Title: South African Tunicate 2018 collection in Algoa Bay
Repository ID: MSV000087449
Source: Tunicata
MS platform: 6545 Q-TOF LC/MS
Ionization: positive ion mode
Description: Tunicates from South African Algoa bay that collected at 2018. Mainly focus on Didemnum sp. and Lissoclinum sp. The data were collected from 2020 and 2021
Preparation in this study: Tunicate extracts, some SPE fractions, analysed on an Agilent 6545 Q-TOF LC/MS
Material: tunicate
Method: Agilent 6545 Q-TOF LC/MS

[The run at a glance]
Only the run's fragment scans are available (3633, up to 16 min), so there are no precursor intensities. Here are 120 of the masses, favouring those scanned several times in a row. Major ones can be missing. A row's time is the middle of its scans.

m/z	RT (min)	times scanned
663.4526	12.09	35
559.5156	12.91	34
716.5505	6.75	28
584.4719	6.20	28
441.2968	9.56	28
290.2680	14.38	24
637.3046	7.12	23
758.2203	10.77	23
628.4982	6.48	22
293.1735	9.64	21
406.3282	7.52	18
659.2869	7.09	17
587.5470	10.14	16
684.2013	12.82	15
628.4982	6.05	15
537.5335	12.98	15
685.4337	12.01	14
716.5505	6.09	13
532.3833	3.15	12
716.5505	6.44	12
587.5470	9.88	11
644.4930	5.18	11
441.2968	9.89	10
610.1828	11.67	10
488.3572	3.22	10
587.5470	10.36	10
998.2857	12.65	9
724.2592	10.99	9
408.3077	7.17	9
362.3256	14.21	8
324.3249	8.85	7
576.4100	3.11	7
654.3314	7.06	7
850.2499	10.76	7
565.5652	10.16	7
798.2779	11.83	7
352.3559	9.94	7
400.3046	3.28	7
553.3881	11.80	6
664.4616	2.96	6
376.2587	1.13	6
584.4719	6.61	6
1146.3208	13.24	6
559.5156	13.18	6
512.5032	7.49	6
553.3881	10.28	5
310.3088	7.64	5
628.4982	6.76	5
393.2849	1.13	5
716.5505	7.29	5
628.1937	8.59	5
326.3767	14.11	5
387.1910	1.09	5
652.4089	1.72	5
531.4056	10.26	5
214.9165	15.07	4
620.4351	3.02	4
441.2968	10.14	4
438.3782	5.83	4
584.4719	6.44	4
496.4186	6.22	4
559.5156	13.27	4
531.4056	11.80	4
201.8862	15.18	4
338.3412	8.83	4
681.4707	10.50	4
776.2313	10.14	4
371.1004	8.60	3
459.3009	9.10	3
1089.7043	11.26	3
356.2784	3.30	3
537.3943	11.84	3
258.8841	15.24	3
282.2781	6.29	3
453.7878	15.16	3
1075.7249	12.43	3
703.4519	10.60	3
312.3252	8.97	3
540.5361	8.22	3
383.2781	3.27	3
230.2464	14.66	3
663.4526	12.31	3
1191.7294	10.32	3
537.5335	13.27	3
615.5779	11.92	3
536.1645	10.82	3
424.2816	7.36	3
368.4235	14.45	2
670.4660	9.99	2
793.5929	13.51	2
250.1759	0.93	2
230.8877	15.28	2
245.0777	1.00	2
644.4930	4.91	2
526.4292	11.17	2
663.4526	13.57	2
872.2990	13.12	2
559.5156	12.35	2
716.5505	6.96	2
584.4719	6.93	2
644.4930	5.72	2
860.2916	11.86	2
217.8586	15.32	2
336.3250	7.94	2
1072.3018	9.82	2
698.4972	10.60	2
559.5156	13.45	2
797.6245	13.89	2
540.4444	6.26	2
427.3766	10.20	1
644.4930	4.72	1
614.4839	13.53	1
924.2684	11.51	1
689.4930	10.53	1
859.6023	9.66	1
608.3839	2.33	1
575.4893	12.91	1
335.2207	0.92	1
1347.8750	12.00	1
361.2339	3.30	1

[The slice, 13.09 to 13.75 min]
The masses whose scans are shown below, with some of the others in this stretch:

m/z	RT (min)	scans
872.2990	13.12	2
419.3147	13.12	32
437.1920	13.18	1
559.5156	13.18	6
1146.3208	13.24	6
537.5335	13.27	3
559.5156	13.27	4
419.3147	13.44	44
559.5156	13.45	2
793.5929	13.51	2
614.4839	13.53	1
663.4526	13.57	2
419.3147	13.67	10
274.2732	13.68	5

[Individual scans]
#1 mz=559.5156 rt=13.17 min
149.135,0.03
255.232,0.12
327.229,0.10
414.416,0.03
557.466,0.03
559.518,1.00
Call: Tentative composition C34H68N2NaO2+. This ion alone may not settle the call.

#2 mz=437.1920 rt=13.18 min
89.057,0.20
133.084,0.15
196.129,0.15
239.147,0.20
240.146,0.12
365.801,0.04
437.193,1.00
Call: Tentative composition C24H30NaO6+. A better scan would help confirm this.

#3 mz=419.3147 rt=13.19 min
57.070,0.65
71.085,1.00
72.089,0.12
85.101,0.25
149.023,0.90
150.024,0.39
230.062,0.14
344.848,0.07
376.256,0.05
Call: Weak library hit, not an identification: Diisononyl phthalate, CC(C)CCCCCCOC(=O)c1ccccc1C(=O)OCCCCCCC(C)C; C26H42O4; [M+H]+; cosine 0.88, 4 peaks. Ranked ion formulas (unconfirmed): C26H43O4+, score 0.69. If right, neutral C26H42O4, [M+H]+. If C26H43O4+: fragment formulas: 149.023 C8H5O3+, 85.101 C6H13+, 71.085 C5H11+, 57.070 C4H9+.

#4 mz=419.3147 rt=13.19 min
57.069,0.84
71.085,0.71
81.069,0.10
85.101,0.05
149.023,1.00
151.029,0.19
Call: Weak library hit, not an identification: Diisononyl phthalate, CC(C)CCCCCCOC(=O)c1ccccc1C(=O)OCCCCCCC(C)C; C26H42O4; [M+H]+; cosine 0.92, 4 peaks. Low-mass fragments fit 85.101 C6H13+, 81.069 C6H9+, 71.085 C5H11+, 57.069 C4H9+.

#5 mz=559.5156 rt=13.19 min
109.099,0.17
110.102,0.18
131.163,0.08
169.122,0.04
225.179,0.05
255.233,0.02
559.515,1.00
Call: The ion is C34H68N2NaO2+. This ion alone may not settle the call.

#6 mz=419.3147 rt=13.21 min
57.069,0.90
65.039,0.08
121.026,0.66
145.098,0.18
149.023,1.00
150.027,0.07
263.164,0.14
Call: [M+H]+ of C26H42O4; a weak lead is Diisononyl phthalate, CC(C)CCCCCCOC(=O)c1ccccc1C(=O)OCCCCCCC(C)C or something close to it. Likely class: Benzene and substituted derivatives.
Peak assignments: 263.164 C16H23O3+ | 149.023 C8H5O3+ | 65.039 C5H5+ | 57.069 C4H9+

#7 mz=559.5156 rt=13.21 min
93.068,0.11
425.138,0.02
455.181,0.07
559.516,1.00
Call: The ion is C34H68N2NaO2+. This ion alone may not settle the call.

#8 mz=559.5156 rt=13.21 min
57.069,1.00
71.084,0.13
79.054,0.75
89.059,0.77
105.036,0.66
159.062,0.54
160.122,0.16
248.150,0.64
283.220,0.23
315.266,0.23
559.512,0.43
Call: Tentative composition C34H68N2NaO2+. This ion alone may not settle the call.
Peak assignments: 559.512 C34H68N2NaO2+ precursor | 315.266 C20H36NaO+ | 79.054 C6H7+ | 57.069 C4H9+

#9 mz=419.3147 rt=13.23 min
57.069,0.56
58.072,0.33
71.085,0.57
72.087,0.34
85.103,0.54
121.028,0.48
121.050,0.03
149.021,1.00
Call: The ion is C26H43O4+. A better scan would help confirm this. Much of the strong signal is not assigned to this ion.

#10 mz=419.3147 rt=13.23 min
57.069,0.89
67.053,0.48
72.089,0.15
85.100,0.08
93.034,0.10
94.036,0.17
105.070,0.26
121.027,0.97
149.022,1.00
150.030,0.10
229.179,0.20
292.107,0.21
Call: The ion is C26H43O4+. Likely class: Benzene and substituted derivatives. A better scan would help confirm this.
Peak assignments: 229.179 C13H25O3+ | 121.027 C7H5O2+ | 105.070 C8H9+ | 93.034 C6H5O+ | 85.100 C6H13+ | 57.069 C4H9+

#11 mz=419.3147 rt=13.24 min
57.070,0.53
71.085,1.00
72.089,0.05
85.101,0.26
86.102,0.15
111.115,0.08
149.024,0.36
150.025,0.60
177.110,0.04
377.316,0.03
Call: Low-mass fragments fit 85.101 C6H13+, 71.085 C5H11+, 57.070 C4H9+.

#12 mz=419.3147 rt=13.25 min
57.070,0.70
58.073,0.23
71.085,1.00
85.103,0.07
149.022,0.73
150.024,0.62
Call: The ion is C26H43O4+. Likely class: Benzene and substituted derivatives. A better scan would help confirm this.
Peak assignments: 71.085 C5H11+ | 57.070 C4H9+
Chance of each structure for C26H42O4 [M+H]+: Diisononyl phthalate, CC(C)CCCCCCOC(=O)c1ccccc1C(=O)OCCCCCCC(C)C, p=0.23 | Octyl decyl phthalate, CCCCCCCCCCOC(=O)c1ccccc1C(=O)OCCCCCCCC, p=0.07 | Dinonyl phthalate, CCCCCCCCCOC(=O)c1ccccc1C(=O)OCCCCCCCCC, p=0.07 | none of these, p=0.63

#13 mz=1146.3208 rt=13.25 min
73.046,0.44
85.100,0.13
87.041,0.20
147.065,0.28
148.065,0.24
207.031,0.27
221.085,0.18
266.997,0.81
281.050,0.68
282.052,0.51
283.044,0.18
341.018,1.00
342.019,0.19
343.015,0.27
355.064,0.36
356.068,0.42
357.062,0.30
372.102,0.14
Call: Reads as siloxane background ion.

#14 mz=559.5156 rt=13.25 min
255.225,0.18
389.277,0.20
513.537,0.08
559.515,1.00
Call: Tentative composition C34H68N2NaO2+. This ion alone may not settle the call.

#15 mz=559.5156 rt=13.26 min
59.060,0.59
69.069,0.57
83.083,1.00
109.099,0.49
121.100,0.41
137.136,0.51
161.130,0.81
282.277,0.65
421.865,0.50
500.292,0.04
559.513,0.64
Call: Tentative composition C34H68N2NaO2+. This ion alone may not settle the call.

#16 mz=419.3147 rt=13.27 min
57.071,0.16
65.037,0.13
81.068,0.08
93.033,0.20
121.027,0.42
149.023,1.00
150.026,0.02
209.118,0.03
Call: The ion is C26H43O4+. Likely class: Benzene and substituted derivatives. A better scan would help confirm this.
Peak assignments: 149.023 C8H5O3+ | 93.033 C6H5O+
Chance of each structure for C26H42O4 [M+H]+: Octyl decyl phthalate, CCCCCCCCCCOC(=O)c1ccccc1C(=O)OCCCCCCCC, p=0.09 | Diisononyl phthalate, CC(C)CCCCCCOC(=O)c1ccccc1C(=O)OCCCCCCC(C)C, p=0.09 | Dinonyl phthalate, CCCCCCCCCOC(=O)c1ccccc1C(=O)OCCCCCCCCC, p=0.04 | 2-O-dodecyl 1-O-hexyl benzene-1,2-dicarboxylate, CCCCCCCCCCCCOC(=O)c1ccccc1C(=O)OCCCCCC, p=0.03 | none of these, p=0.75

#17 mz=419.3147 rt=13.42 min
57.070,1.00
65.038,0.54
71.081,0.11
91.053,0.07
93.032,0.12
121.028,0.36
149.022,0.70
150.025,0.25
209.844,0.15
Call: Level 2: Diisononyl phthalate | C26H42O4 | [M+H]+ | CC(C)CCCCCCOC(=O)c1ccccc1C(=O)OCCCCCCC(C)C Regioisomers cannot be ruled out by MS2. Compound class: Benzene and substituted derivatives.
Peak assignments: 149.022 C8H5O3+ | 121.028 C7H5O2+ | 65.038 C5H5+ | 57.070 C4H9+

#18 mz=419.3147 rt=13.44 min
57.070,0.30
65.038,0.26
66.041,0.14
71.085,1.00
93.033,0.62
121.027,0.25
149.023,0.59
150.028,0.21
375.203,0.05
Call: Level 2: Diisononyl phthalate | C26H42O4 | [M+H]+ | CC(C)CCCCCCOC(=O)c1ccccc1C(=O)OCCCCCCC(C)C No standard was run, so an isomer is possible. (Benzenoids > Benzene and substituted derivatives).
Peak assignments: 149.023 C8H5O3+ | 93.033 C6H5O+ | 71.085 C5H11+ | 65.038 C5H5+ | 57.070 C4H9+

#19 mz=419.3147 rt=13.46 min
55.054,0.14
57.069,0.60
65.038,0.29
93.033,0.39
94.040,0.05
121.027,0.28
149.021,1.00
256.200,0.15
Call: [M+H]+, C26H42O4, CC(C)CCCCCCOC(=O)c1ccccc1C(=O)OCCCCCCC(C)C, Diisononyl phthalate [level 2] Stereochemistry is not determined. Class: Benzenoids / Benzene and substituted derivatives.
Peak assignments: 93.033 C6H5O+ | 65.038 C5H5+ | 57.069 C4H9+

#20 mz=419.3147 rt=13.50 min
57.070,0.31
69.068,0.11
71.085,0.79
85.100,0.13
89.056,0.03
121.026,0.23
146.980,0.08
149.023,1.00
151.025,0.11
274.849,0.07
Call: Neutral formula C26H42O4 ([M+H]+); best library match Diisononyl phthalate, SMILES CC(C)CCCCCCOC(=O)c1ccccc1C(=O)OCCCCCCC(C)C. Ambiguous: Maxacalcitol (C=C1C(=CC=C2CCCC3(C)C2CCC3C(C)OCCC(C)(C)O)CC(O)CC1O) fits too. Belongs to Benzenoids > Benzene and substituted derivatives.
Peak assignments: 149.023 C8H5O3+ | 71.085 C5H11+ | 57.070 C4H9+

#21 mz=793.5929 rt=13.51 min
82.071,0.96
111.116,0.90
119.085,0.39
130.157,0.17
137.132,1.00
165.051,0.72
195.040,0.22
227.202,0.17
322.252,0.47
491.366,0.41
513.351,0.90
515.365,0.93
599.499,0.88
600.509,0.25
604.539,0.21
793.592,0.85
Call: Low-mass fragments fit 137.132 C10H17+, 119.085 C9H11+, 111.116 C8H15+.

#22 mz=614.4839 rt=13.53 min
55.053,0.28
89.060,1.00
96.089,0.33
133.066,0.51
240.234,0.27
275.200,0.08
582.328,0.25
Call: Tentative composition C31H68NO10+.

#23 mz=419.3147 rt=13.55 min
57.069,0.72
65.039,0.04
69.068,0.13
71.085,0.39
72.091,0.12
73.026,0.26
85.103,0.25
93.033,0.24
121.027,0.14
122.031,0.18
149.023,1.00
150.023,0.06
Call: Level 2: Diisononyl phthalate | C26H42O4 | [M+H]+ | CC(C)CCCCCCOC(=O)c1ccccc1C(=O)OCCCCCCC(C)C No standard was run, so an isomer is possible. Class: Benzenoids / Benzene and substituted derivatives.
Peak assignments: 149.023 C8H5O3+ | 93.033 C6H5O+ | 71.085 C5H11+ | 65.039 C5H5+ | 57.069 C4H9+

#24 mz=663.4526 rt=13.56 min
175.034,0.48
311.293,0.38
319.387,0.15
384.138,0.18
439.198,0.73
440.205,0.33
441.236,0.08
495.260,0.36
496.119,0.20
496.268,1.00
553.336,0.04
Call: Tentative composition C42H64O4P+. A better scan would help confirm this. Much of the strong signal is not assigned to this ion.

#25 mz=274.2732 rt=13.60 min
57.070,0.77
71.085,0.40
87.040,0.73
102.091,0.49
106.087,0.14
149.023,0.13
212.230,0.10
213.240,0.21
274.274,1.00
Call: The ion is C16H36NO2+.
Peak assignments: 274.274 C16H36NO2+ precursor | 102.091 C5H12NO+ | 71.085 C5H11+ | 57.070 C4H9+

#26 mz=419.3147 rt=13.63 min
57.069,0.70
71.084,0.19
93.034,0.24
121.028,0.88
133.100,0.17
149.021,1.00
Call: Diisononyl phthalate, C26H42O4, [M+H]+, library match (level 2). SMILES CC(C)CCCCCCOC(=O)c1ccccc1C(=O)OCCCCCCC(C)C Regioisomers cannot be ruled out by MS2. Compound class: Benzenoids > Benzene and substituted derivatives.
Peak assignments: 121.028 C7H5O2+ | 93.034 C6H5O+ | 57.069 C4H9+

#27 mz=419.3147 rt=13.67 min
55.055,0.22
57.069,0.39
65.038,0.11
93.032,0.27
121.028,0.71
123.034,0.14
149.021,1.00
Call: Level 2: Diisononyl phthalate | C26H42O4 | [M+H]+ | CC(C)CCCCCCOC(=O)c1ccccc1C(=O)OCCCCCCC(C)C Isomers are not excluded. (Benzene and substituted derivatives).
Peak assignments: 121.028 C7H5O2+ | 65.038 C5H5+ | 57.069 C4H9+

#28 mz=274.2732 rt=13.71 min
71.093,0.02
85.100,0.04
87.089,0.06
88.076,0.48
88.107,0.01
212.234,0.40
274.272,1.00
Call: The ion is C16H36NO2+.
Peak assignments: 274.272 C16H36NO2+ precursor | 88.076 C4H10NO+ | 85.100 C6H13+
Chance of each structure: Palmitic acid, CCCCCCCCCCCCCCCC(=O)O as [M+NH4]+, p=0.29 | Lauryldiethanolamine, CCCCCCCCCCCCN(CCO)CCO as [M+H]+, p=0.07 | none of these, p=0.64

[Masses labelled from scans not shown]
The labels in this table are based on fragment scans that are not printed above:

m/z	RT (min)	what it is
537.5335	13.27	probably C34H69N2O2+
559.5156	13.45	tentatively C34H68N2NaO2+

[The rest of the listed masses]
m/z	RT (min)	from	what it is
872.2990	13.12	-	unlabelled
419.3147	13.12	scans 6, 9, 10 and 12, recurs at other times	tentatively Diisononyl phthalate or an isomer, C26H42O4 [M+H]+, usually a lab contaminant (perhaps background, or a peak's tail)
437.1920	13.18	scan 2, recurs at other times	tentatively C24H30NaO6+ (perhaps background, or a peak's tail)
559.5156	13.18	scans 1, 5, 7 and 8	tentatively C34H68N2NaO2+
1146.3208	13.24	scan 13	probably a siloxane background ion
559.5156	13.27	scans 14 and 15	tentatively C34H68N2NaO2+
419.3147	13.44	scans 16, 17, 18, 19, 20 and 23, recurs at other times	putatively Diisononyl phthalate or an isomer, C26H42O4 [M+H]+, usually a lab contaminant (perhaps background, or a peak's tail)
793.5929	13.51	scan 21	unlabelled
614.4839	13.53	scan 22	tentatively C31H68NO10+
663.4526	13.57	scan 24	tentatively C42H64O4P+ (the spectrum may be mixed)
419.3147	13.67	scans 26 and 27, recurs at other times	putatively Diisononyl phthalate or an isomer, C26H42O4 [M+H]+, usually a lab contaminant (perhaps background, or a peak's tail)
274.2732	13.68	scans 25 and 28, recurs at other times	C16H36NO2+ (perhaps background, or a peak's tail)